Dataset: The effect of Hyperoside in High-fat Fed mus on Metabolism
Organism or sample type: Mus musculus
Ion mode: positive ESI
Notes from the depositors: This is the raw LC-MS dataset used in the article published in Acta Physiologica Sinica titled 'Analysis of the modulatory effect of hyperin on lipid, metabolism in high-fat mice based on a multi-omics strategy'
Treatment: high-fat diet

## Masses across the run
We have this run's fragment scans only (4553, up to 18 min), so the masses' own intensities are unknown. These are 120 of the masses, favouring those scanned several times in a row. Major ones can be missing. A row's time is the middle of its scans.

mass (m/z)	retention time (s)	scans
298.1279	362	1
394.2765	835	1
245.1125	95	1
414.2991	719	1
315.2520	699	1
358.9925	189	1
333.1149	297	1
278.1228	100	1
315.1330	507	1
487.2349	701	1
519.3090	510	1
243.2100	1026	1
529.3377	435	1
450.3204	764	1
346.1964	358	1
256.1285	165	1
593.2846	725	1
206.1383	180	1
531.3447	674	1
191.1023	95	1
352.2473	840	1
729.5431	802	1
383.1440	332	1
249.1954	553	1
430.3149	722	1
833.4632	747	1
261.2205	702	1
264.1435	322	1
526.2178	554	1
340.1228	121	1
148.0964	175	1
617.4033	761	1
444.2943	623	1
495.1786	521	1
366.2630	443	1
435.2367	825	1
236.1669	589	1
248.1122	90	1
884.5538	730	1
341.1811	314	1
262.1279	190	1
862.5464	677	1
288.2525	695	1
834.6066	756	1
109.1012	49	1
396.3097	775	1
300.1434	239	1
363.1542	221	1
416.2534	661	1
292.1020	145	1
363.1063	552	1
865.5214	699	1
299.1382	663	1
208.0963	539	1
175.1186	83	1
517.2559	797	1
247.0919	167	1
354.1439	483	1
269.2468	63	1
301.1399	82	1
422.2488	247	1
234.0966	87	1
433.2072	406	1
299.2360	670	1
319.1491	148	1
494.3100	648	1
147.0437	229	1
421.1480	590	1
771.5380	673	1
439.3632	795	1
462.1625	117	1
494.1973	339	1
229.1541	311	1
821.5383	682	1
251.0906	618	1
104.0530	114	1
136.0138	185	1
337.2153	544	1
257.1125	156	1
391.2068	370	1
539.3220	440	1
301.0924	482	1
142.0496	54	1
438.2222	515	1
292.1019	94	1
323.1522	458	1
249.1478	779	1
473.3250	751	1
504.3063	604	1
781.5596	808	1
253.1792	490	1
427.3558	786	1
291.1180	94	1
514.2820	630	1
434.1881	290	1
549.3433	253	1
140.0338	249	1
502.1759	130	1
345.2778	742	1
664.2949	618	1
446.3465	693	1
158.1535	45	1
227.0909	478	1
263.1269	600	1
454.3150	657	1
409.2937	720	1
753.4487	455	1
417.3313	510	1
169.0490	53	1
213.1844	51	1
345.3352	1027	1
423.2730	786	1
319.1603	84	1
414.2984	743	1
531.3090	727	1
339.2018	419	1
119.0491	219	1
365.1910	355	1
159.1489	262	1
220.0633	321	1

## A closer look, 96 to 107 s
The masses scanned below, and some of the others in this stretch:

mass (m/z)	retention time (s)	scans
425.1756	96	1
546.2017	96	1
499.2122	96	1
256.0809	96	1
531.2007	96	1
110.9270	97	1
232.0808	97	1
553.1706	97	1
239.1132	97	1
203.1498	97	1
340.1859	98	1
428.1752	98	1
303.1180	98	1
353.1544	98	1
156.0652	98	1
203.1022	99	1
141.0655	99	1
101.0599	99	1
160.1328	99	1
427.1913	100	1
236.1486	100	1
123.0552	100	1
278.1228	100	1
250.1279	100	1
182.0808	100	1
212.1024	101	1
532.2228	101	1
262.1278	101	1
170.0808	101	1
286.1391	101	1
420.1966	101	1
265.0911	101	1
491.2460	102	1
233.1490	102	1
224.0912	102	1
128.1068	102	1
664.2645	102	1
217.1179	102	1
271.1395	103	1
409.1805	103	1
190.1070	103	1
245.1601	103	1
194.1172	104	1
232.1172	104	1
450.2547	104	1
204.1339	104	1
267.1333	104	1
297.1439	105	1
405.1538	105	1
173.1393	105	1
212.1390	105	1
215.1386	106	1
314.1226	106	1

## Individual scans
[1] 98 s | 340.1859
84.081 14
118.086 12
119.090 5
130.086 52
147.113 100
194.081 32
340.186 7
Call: Ion C16H26N3O5+, likely [M+H]+ of C16H25N3O5; structure open.
Candidates for C16H25N3O5 [M+H]+, with the chance of each: NC(CCCCNCc1cc(CC(N)C(=O)O)ccc1O)C(=O)O (in silico), p=10% | other, p=90%
Peak formulas, by exact mass: 340.186 = C16H26N3O5+ (precursor) | 194.081 = C10H12NO3+ | 147.113 = C6H15N2O2+ | 130.086 = C6H12NO2+ | 118.086 = C5H12NO2+ | 84.081 = C5H10N+

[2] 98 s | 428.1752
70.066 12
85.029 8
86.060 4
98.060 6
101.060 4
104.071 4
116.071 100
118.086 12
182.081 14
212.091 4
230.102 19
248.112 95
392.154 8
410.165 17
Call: Ion formula C16H30NO12+; adduct and structure open.
Peak formulas, by exact mass: 410.165 = C16H28NO11+ (H2O lost) | 392.154 = C16H26NO10+ (2 H2O lost) | 248.112 = C10H18NO6+ | 230.102 = C10H16NO5+ | 212.091 = C10H14NO4+ | 182.081 = C9H12NO3+ | 118.086 = C5H12NO2+ | 116.071 = C5H10NO2+ | 104.071 = C4H10NO2+ | 101.060 = C5H9O2+ | 98.060 = C5H8NO+ | 86.060 = C4H8NO+ | 85.029 = C4H5O2+ | 70.066 = C4H8N+

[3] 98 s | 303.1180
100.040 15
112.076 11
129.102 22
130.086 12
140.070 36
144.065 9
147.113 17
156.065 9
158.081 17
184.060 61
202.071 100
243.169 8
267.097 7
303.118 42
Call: Ion C12H19N2O7+, likely [M+H]+ of C12H18N2O7; structure open.
Candidates, with the chance of each: 3''-deamino-3''-oxonicotianamine, O=C(O)C(=O)CCNC(CCN1CCC1C(=O)O)C(=O)O as [M+H]+, p=38% | Mugineic acid, O=C(O)C(O)CCNC(C(=O)O)C(O)CN1CCC1C(=O)O as [M+H-H2O]+, p=10% | other, p=52%
Peak formulas, by exact mass: 303.118 = C12H19N2O7+ (precursor) | 267.097 = C12H15N2O5+ (2 H2O lost) | 202.071 = C8H12NO5+ | 184.060 = C8H10NO4+ | 158.081 = C7H12NO3+ | 156.065 = C7H10NO3+ | 147.113 = C6H15N2O2+ | 144.065 = C6H10NO3+ | 140.070 = C7H10NO2+ | 130.086 = C6H12NO2+ | 129.102 = C6H13N2O+ | 112.076 = C6H10NO+ | 100.040 = C4H6NO2+

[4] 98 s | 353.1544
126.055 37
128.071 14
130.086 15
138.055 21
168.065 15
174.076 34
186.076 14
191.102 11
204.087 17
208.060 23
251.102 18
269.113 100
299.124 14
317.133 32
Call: Ion C13H25N2O9+, likely [M+H]+ of C13H24N2O9; structure open.
Peak formulas, by exact mass: 317.133 = C13H21N2O7+ (2 H2O lost) | 299.124 = C13H19N2O6+ (3 H2O lost) | 269.113 = C12H17N2O5+ | 251.102 = C12H15N2O4+ | 208.060 = C10H10NO4+ | 204.087 = C8H14NO5+ | 191.102 = C7H15N2O4+ | 186.076 = C8H12NO4+ | 174.076 = C7H12NO4+ | 168.065 = C8H10NO3+ | 138.055 = C7H8NO2+ | 130.086 = C6H12NO2+ | 128.071 = C6H10NO2+ | 126.055 = C6H8NO2+

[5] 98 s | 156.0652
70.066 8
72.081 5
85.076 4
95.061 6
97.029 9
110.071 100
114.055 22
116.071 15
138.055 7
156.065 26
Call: Ion C7H10NO3+, likely [M+H]+ of C7H9NO3; structure open.

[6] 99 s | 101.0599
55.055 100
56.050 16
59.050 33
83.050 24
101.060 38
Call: Ion formula C5H9O2+; adduct and structure open. Possibly formed in the source.
Peak formulas, by exact mass: 101.060 = C5H9O2+ (precursor) | 83.050 = C5H7O+ (H2O lost) | 59.050 = C3H7O+ (C2H2O lost) | 55.055 = C4H7+ (CH2O2 lost)

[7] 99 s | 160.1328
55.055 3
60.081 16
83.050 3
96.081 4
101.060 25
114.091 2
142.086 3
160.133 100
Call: Ion formula C8H18NO2+; adduct and structure open.
Peak formulas, by exact mass: 160.133 = C8H18NO2+ (precursor) | 114.091 = C6H12NO+ (C2H6O lost) | 101.060 = C5H9O2+ (C3H9N lost) | 96.081 = C6H10N+ | 83.050 = C5H7O+ | 60.081 = C3H10N+ | 55.055 = C4H7+

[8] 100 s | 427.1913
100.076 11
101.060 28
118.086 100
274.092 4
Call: Ion formula C16H31N2O11+; adduct and structure open. This ion alone may not settle the call.
Peak formulas, by exact mass: 118.086 = C5H12NO2+ | 101.060 = C5H9O2+ | 100.076 = C5H10NO+

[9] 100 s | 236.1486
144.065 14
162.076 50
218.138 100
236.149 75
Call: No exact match. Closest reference: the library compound, CCC(C)C(C)NC(C=O)C(O)C(O)C(O)CO ([M+H]+ 264.1805), shifted by -28.0313 (-C2H4). That gives C10H21NO5 ([M+H]+). Treat the relationship as a lead only.
Peak formulas, by exact mass: 236.149 = C10H22NO5+ (precursor) | 218.138 = C10H20NO4+ (H2O lost) | 162.076 = C6H12NO4+ (C4H10O lost)

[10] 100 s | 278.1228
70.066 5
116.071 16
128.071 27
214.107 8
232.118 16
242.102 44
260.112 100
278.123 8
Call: Ion C11H20NO7+, likely [M+H]+ of C11H19NO7; structure open. Likely class: Carboxylic acids and derivatives.
Candidates for C11H19NO7 [M+H]+, with the chance of each: N-(1-Deoxy-1-fructosyl)proline, O=C(O)C1CCCN1CC1(O)OC(CO)C(O)C1O, p=27% | O=C(O)C1CCCN1CC1(O)OCC(O)C(O)C1O, p=16% | O=C(OCC1OC(O)C(O)C(O)C1O)C1CCCN1, p=4% | O=CC(O)C(O)C(O)C(O)CN1CCCC1C(=O)O (in silico), p=4% | other, p=49%
Peak formulas, by exact mass: 278.123 = C11H20NO7+ (precursor) | 260.112 = C11H18NO6+ (H2O lost) | 242.102 = C11H16NO5+ (2 H2O lost) | 232.118 = C10H18NO5+ (CH2O2 lost) | 214.107 = C10H16NO4+ (CH2O2 + H2O lost) | 128.071 = C6H10NO2+ | 116.071 = C5H10NO2+ | 70.066 = C4H8N+

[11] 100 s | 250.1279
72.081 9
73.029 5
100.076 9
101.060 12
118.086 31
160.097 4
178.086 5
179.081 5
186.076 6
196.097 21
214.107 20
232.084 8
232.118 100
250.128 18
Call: Level 3: related to the [M+H]+ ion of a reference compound, CC(CO)NC(C=O)C(O)C(O)C(O)CO, with +C (+12.0000 Da). Formula C10H19NO6, [M+H]+. The link is tentative.
Peak formulas, by exact mass: 250.128 = C10H20NO6+ (precursor) | 232.118 = C10H18NO5+ (H2O lost) | 214.107 = C10H16NO4+ (2 H2O lost) | 196.097 = C10H14NO3+ (3 H2O lost) | 178.086 = C10H12NO2+ | 118.086 = C5H12NO2+ | 100.076 = C5H10NO+

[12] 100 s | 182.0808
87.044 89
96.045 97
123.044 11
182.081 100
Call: Ion formula C9H12NO3+; adduct and structure open.
Peak formulas, by exact mass: 182.081 = C9H12NO3+ (precursor) | 123.044 = C7H7O2+ (C2H5NO lost) | 96.045 = C5H6NO+ (C4H6O2 lost) | 87.044 = C4H7O2+ (C5H5NO lost)

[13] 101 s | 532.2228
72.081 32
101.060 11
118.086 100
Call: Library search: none. Formula: undetermined. Low-mass fragments fit 118.086 C5H12NO2+, 101.060 C5H9O2+.

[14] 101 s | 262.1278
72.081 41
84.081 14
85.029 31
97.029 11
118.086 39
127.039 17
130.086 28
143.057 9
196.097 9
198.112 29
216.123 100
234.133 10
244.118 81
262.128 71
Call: Ion formula C11H20NO6+; adduct and structure open.
Candidates for C11H21NO7 [M+H-H2O]+, with the chance of each: N-(1-Deoxy-1-fructosyl)valine, CC(C)C(NCC1(O)OC(CO)C(O)C1O)C(=O)O, p=8% | CC(C)C(NCC(=O)C(O)C(O)C(O)CO)C(=O)O, p=8% | N-(1-deoxy-fructopyranos-1-yl)-valine betaine, CC(C)C(NCC1(O)OCC(O)C(O)C1O)C(=O)O, p=4% | other, p=80%
Peak formulas, by exact mass: 262.128 = C11H20NO6+ (precursor) | 244.118 = C11H18NO5+ (H2O lost) | 234.133 = C10H20NO5+ (CO lost) | 216.123 = C10H18NO4+ (CH2O2 lost) | 198.112 = C10H16NO3+ (CH2O2 + H2O lost) | 196.097 = C10H14NO3+ | 130.086 = C6H12NO2+ | 127.039 = C6H7O3+ | 118.086 = C5H12NO2+ | 97.029 = C5H5O2+ | 85.029 = C4H5O2+ | 84.081 = C5H10N+ | 72.081 = C4H10N+

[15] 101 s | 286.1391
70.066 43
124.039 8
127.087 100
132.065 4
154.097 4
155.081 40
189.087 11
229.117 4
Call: Likely Glycyl-prolyl-hydroxyproline, NCC(=O)N1CCCC1C(=O)N1CC(O)CC1C(=O)O or a close isomer (C12H19N3O5, [M+H]+). Likely class: Carboxylic acids and derivatives.
Peak formulas, by exact mass: 229.117 = C10H17N2O4+ (C2H3NO lost) | 189.087 = C7H13N2O4+ (C5H7NO lost) | 155.081 = C7H11N2O2+ | 154.097 = C7H12N3O+ | 132.065 = C5H10NO3+ | 127.087 = C6H11N2O+ | 124.039 = C6H6NO2+ | 70.066 = C4H8N+

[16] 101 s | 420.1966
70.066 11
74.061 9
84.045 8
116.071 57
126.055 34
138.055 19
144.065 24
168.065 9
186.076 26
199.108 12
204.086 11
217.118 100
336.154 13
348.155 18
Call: Ion C17H30N3O9+, likely [M+H]+ of C17H29N3O9; structure open. Likely class: Organooxygen compounds.
Candidates for C17H29N3O9 [M+H]+, with the chance of each: CC(=O)NC1C(OC(C)C(N)C(=O)N2CCCC2C(=O)O)OC(CO)C(O)C1O (in silico), p=20% | other, p=80%
Peak formulas, by exact mass: 348.155 = C17H22N3O5+ | 336.154 = C16H22N3O5+ | 217.118 = C9H17N2O4+ | 204.086 = C8H14NO5+ | 199.108 = C9H15N2O3+ | 186.076 = C8H12NO4+ | 168.065 = C8H10NO3+ | 144.065 = C6H10NO3+ | 138.055 = C7H8NO2+ | 126.055 = C6H8NO2+ | 116.071 = C5H10NO2+ | 84.045 = C4H6NO+ | 74.061 = C3H8NO+ | 70.066 = C4H8N+

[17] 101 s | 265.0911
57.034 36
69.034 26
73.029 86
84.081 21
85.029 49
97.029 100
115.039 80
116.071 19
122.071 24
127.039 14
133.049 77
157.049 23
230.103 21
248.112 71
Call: Possibly a dimer of the ion at 133.049. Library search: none. Formula: undetermined. Neutral losses: C5H8O4 to 133.049, C6H12O6 to 85.029. Low-mass fragments fit 157.049 C7H9O4+, 133.049 C5H9O4+, 127.039 C6H7O3+, 122.071 C6H8N3+, 116.071 C5H10NO2+, 115.039 C5H7O3+, 97.029 C5H5O2+, 85.029 C4H5O2+, 84.081 C5H10N+. Commonly read as 84.081 (lysine or pipecolate immonium), though other structures fit.

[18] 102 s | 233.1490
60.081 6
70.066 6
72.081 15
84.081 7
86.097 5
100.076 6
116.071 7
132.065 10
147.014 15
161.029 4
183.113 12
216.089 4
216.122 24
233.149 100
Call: [M+H]+ of C10H20N2O4; best candidate, uncertain: NCCCCNC(CCCC(=O)O)C(=O)O.
Candidates for C10H20N2O4 [M+H]+, with the chance of each: NCCCCNC(CCCC(=O)O)C(=O)O, p=54% | 3-hydroxybutyroyl lysine, CC(O)CC(=O)NC(CCCCN)C(=O)O (in silico), p=3% | other, p=43%
Peak formulas, by exact mass: 233.149 = C10H21N2O4+ (precursor) | 216.122 = C10H18NO4+ (NH3 lost) | 183.113 = C9H15N2O2+ | 132.065 = C5H10NO3+ | 116.071 = C5H10NO2+ | 100.076 = C5H10NO+ | 86.097 = C5H12N+ | 84.081 = C5H10N+ | 72.081 = C4H10N+ | 70.066 = C4H8N+ | 60.081 = C3H10N+

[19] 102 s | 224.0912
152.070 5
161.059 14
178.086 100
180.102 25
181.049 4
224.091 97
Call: Ion C11H14NO4+, likely [M+H]+ of C11H13NO4; structure open.
Candidates for C11H13NO4 [M+H]+, with the chance of each: CC1(C(=O)O)NCCc2cc(O)c(O)cc21, p=23% | 3-(3,4-dihydroxyphenyl)-2-(ethylideneamino)propanoic acid, CC=NC(Cc1ccc(O)c(O)c1)C(=O)O, p=7% | CC1NC(C(=O)O)Cc2cc(O)c(O)cc21, p=5% | other, p=65%
Peak formulas, by exact mass: 224.091 = C11H14NO4+ (precursor) | 181.049 = C9H9O4+ (C2H5N lost) | 180.102 = C10H14NO2+ (CO2 lost) | 178.086 = C10H12NO2+ (CH2O2 lost) | 161.059 = C10H9O2+ (CH5NO2 lost) | 152.070 = C8H10NO2+ (C3H4O2 lost)

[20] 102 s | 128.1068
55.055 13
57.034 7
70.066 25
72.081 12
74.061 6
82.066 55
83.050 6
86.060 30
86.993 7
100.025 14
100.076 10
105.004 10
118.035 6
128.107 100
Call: Ion formula C7H14NO+; adduct and structure open.
Peak formulas, by exact mass: 128.107 = C7H14NO+ (precursor) | 100.076 = C5H10NO+ (C2H4 lost) | 86.060 = C4H8NO+ (C3H6 lost) | 83.050 = C5H7O+ (C2H7N lost) | 82.066 = C5H8N+ (C2H6O lost) | 74.061 = C3H8NO+ (C4H6 lost) | 72.081 = C4H10N+ (C3H4O lost) | 70.066 = C4H8N+ (C3H6O lost) | 57.034 = C3H5O+ (C4H9N lost) | 55.055 = C4H7+ (C3H7NO lost)

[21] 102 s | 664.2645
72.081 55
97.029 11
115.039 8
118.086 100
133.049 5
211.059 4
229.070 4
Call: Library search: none. Formula: undetermined. Low-mass fragments fit 118.086 C5H12NO2+, 115.039 C5H7O3+, 97.029 C5H5O2+.

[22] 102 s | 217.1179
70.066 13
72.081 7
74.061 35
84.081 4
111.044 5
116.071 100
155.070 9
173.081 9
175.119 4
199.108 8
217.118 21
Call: Ion formula C9H17N2O4+; adduct and structure open.
Peak formulas, by exact mass: 217.118 = C9H17N2O4+ (precursor) | 199.108 = C9H15N2O3+ (H2O lost) | 173.081 = C8H13O4+ (CH4N2 lost) | 155.070 = C8H11O3+ (CH6N2O lost) | 116.071 = C5H10NO2+ | 111.044 = C6H7O2+ | 84.081 = C5H10N+ | 74.061 = C3H8NO+ | 72.081 = C4H10N+ | 70.066 = C4H8N+

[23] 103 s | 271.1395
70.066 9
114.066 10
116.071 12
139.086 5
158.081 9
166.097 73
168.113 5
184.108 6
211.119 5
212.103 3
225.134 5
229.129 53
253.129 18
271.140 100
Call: Ion C11H19N4O4+, likely [M+H]+ of C11H18N4O4; structure open.
Candidates for C11H18N4O4 [M+H]+, with the chance of each: CC(=O)NC(CCCN=C1NC(=O)C(C)N1)C(=O)O (in silico), p=20% | other, p=80%
Peak formulas, by exact mass: 271.140 = C11H19N4O4+ (precursor) | 253.129 = C11H17N4O3+ (H2O lost) | 229.129 = C9H17N4O3+ (C2H2O lost) | 225.134 = C10H17N4O2+ (CH2O2 lost) | 212.103 = C9H14N3O3+ (C2H5NO lost) | 211.119 = C9H15N4O2+ (C2H4O2 lost) | 184.108 = C8H14N3O2+ (C3H5NO2 lost) | 168.113 = C8H14N3O+ | 166.097 = C8H12N3O+ | 158.081 = C7H12NO3+ | 139.086 = C7H11N2O+ | 116.071 = C5H10NO2+ | 114.066 = C4H8N3O+ | 70.066 = C4H8N+

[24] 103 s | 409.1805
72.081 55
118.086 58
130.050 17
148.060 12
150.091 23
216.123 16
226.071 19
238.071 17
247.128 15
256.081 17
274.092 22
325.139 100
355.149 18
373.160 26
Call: Ion C16H29N2O10+, likely [M+H]+ of C16H28N2O10; structure open.
Candidates for C16H28N2O10 [M+H]+, with the chance of each: N-(1-deoxyfructos-1-yl)-valyl-glutamate, CC(C)C(NCC1(O)OCC(O)C(O)C1O)C(=O)NC(CCC(=O)O)C(=O)O, p=11% | N-(1-deoxyfructos-1-yl)-isoleucyl-aspartate, CCC(C)C(NCC1(O)OCC(O)C(O)C1O)C(=O)NC(CC(=O)O)C(=O)O, p=3% | CC(C)C(NCC(=O)C(O)C(O)C(O)CO)C(=O)NC(CCC(=O)O)C(=O)O (in silico), p=3% | other, p=83%
Peak formulas, by exact mass: 373.160 = C16H25N2O8+ (2 H2O lost) | 355.149 = C16H23N2O7+ (3 H2O lost) | 325.139 = C15H21N2O6+ | 274.092 = C11H16NO7+ | 247.128 = C10H19N2O5+ | 216.123 = C10H18NO4+ | 150.091 = C9H12NO+ | 148.060 = C5H10NO4+ | 130.050 = C5H8NO3+ | 118.086 = C5H12NO2+ | 72.081 = C4H10N+

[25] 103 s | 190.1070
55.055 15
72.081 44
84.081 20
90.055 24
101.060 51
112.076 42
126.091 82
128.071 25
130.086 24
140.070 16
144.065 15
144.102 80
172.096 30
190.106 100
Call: Ion formula probably C8H16NO4+. Possibly formed in the source.
Peak formulas, by exact mass: 190.106 = C8H16NO4+ (precursor) | 172.096 = C8H14NO3+ (H2O lost) | 144.102 = C7H14NO2+ (CH2O2 lost) | 144.065 = C6H10NO3+ (C2H6O lost) | 140.070 = C7H10NO2+ | 130.086 = C6H12NO2+ (C2H4O2 lost) | 128.071 = C6H10NO2+ (C2H6O2 lost) | 126.091 = C7H12NO+ (CH2O2 + H2O lost) | 112.076 = C6H10NO+ (C2H6O3 lost) | 101.060 = C5H9O2+ (C3H7NO2 lost) | 90.055 = C3H8NO2+ | 84.081 = C5H10N+ | 72.081 = C4H10N+ | 55.055 = C4H7+

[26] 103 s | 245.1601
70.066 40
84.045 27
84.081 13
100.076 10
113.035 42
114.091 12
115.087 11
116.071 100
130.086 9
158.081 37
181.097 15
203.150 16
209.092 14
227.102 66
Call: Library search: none. Formula: undetermined. Neutral losses: C2H2O to 203.150. Low-mass fragments fit 158.081 C7H12NO3+, 130.086 C6H12NO2+, 116.071 C5H10NO2+, 115.087 C5H11N2O+, 114.091 C6H12NO+, 113.035 C4H5N2O2+, 100.076 C5H10NO+, 84.081 C5H10N+, 84.045 C4H6NO+. Commonly read as 84.045 (glutamate or glutamine fragment), though other structures fit.

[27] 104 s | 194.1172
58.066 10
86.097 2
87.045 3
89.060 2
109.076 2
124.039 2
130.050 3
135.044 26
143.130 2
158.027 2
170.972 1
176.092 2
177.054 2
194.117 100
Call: Ion C11H16NO2+, likely [M+H]+ of C11H15NO2; structure open.
Candidates for C11H15NO2 [M+H]+, with the chance of each: Butyl 4-aminobenzoate, CCCCOC(=O)c1ccc(N)cc1, p=22% | 1,3-Benzodioxolylbutanamine, CCC(N)Cc1ccc2c(c1)OCO2, p=3% | CNC(C)Cc1cccc(C(=O)O)c1 (in silico), p=3% | other, p=72%
Peak formulas, by exact mass: 194.117 = C11H16NO2+ (precursor) | 135.044 = C8H7O2+ (C3H9N lost) | 124.039 = C6H6NO2+ (C5H10 lost) | 87.045 = C4H7O2+ | 86.097 = C5H12N+ | 58.066 = C3H8N+

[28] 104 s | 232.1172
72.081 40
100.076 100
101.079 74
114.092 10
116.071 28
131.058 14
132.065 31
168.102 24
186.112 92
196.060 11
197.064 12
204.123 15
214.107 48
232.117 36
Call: Tentatively CC(C)C(C(=O)O)N1CC(O)CC1C(=O)O or a related isomer (C10H17NO5, [M+H]+).
Candidates for C10H17NO5 [M+H]+, with the chance of each: CC(C)C(C(=O)O)N1CC(O)CC1C(=O)O, p=29% | other, p=71%
Peak formulas, by exact mass: 232.117 = C10H18NO5+ (precursor) | 214.107 = C10H16NO4+ (H2O lost) | 204.123 = C9H18NO4+ (CO lost) | 186.112 = C9H16NO3+ (CH2O2 lost) | 168.102 = C9H14NO2+ (CH2O2 + H2O lost) | 132.065 = C5H10NO3+ | 116.071 = C5H10NO2+ | 114.092 = C6H12NO+ | 100.076 = C5H10NO+ | 72.081 = C4H10N+

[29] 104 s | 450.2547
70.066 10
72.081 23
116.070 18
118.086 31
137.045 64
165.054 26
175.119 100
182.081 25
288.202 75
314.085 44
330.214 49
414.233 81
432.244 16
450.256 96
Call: Ion formula probably C18H36N5O8+.
Peak formulas, by exact mass: 450.256 = C18H36N5O8+ (precursor) | 432.244 = C18H34N5O7+ (H2O lost) | 414.233 = C18H32N5O6+ (2 H2O lost) | 330.214 = C14H28N5O4+ | 288.202 = C12H26N5O3+ | 182.081 = C9H12NO3+ | 175.119 = C6H15N4O2+ | 165.054 = C9H9O3+ | 118.086 = C5H12NO2+ | 116.070 = C5H10NO2+ | 72.081 = C4H10N+ | 70.066 = C4H8N+

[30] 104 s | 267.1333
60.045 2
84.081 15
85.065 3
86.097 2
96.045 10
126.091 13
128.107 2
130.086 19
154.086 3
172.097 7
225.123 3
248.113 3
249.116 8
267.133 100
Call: Ion formula C13H19N2O4+; adduct and structure open.
Candidates for C13H18N2O4 [M+H]+, with the chance of each: CC(=O)NC(CCCCn1ccc(=O)cc1)C(=O)O (in silico), p=12% | CC(=O)NC(CCCC[n+]1cccc(O)c1)C(=O)[O-] (in silico), p=3% | other, p=85%
Peak formulas, by exact mass: 267.133 = C13H19N2O4+ (precursor) | 225.123 = C11H17N2O3+ (C2H2O lost) | 172.097 = C8H14NO3+ (C5H5NO lost) | 154.086 = C8H12NO2+ | 130.086 = C6H12NO2+ | 128.107 = C7H14NO+ | 126.091 = C7H12NO+ | 96.045 = C5H6NO+ | 86.097 = C5H12N+ | 85.065 = C5H9O+ | 84.081 = C5H10N+ | 60.045 = C2H6NO+

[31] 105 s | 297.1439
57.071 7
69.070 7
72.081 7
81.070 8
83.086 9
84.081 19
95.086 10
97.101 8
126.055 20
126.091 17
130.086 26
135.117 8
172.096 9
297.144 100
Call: Ion formula probably C14H21N2O5+.
Peak formulas, by exact mass: 297.144 = C14H21N2O5+ (precursor) | 172.096 = C8H14NO3+ | 135.117 = C10H15+ | 130.086 = C6H12NO2+ | 126.091 = C7H12NO+ | 126.055 = C6H8NO2+ | 97.101 = C7H13+ | 95.086 = C7H11+ | 84.081 = C5H10N+ | 83.086 = C6H11+ | 81.070 = C6H9+ | 72.081 = C4H10N+ | 69.070 = C5H9+ | 57.071 = C4H9+

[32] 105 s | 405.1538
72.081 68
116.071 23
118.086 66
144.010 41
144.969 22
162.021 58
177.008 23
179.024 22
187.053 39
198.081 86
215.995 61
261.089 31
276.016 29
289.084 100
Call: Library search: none. Formula: undetermined. Low-mass fragments fit 118.086 C5H12NO2+, 116.071 C5H10NO2+.

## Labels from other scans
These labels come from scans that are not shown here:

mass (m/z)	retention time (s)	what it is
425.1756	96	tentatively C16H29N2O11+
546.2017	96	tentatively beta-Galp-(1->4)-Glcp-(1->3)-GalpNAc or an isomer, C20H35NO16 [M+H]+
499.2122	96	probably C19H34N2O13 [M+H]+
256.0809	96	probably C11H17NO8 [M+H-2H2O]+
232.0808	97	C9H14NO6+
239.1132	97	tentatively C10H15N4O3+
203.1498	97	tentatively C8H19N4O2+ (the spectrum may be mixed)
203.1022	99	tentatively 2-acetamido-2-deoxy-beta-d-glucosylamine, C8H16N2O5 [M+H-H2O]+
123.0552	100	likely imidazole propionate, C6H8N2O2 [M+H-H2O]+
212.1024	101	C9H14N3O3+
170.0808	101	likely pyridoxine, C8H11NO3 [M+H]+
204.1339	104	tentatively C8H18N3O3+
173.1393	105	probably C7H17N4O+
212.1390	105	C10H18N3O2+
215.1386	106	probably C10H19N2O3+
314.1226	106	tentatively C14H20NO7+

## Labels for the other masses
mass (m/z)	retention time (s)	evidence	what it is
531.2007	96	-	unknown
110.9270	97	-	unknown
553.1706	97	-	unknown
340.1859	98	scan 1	probably C16H25N3O5 [M+H]+
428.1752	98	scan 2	C16H30NO12+
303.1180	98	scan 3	probably C12H18N2O7 [M+H]+
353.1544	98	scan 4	probably C13H24N2O9 [M+H]+
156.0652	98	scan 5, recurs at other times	probably C7H9NO3 [M+H]+ (perhaps background, or a peak's tail)
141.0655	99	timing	probably [M+H]+ of the molecule that gives 123.0552 (likely imidazole propionate)
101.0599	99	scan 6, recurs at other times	probably C5H9O2+ (perhaps background, or a peak's tail)
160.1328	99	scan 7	C8H18NO2+
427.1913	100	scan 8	probably C16H31N2O11+
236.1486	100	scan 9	probably C10H21NO5 [M+H]+
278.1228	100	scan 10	probably C11H19NO7 [M+H]+
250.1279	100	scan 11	probably C10H19NO6 [M+H]+
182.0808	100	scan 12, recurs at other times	C9H12NO3+ (perhaps background, or a peak's tail)
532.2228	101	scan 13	unknown
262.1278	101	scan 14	C11H20NO6+
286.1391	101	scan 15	likely Glycyl-prolyl-hydroxyproline or an isomer, C12H19N3O5 [M+H]+
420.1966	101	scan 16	probably C17H29N3O9 [M+H]+
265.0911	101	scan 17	unknown
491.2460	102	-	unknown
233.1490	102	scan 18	tentatively NCCCCNC(CCCC(=O)O)C(=O)O, C10H20N2O4 [M+H]+
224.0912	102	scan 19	probably C11H13NO4 [M+H]+
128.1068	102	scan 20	C7H14NO+
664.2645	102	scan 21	unknown
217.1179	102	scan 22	C9H17N2O4+
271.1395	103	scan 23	probably C11H18N4O4 [M+H]+
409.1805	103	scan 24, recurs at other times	probably C16H28N2O10 [M+H]+ (perhaps background, or a peak's tail)
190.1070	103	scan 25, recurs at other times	tentatively C8H16NO4+ (perhaps background, or a peak's tail)
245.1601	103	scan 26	unknown
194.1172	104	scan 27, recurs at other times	probably C11H15NO2 [M+H]+ (perhaps background, or a peak's tail)
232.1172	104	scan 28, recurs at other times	tentatively CC(C)C(C(=O)O)N1CC(O)CC1C(=O)O or an isomer, C10H17NO5 [M+H]+ (perhaps background, or a peak's tail)
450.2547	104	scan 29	tentatively C18H36N5O8+
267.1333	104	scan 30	C13H19N2O4+
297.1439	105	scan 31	tentatively C14H21N2O5+
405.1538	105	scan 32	unknown

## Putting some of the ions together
- At 100 s, 2 masses probably come from one molecule, likely imidazole propionate (C6H8N2O2): 123.0552 [M+H-H2O]+ and 141.0655 [M+H]+.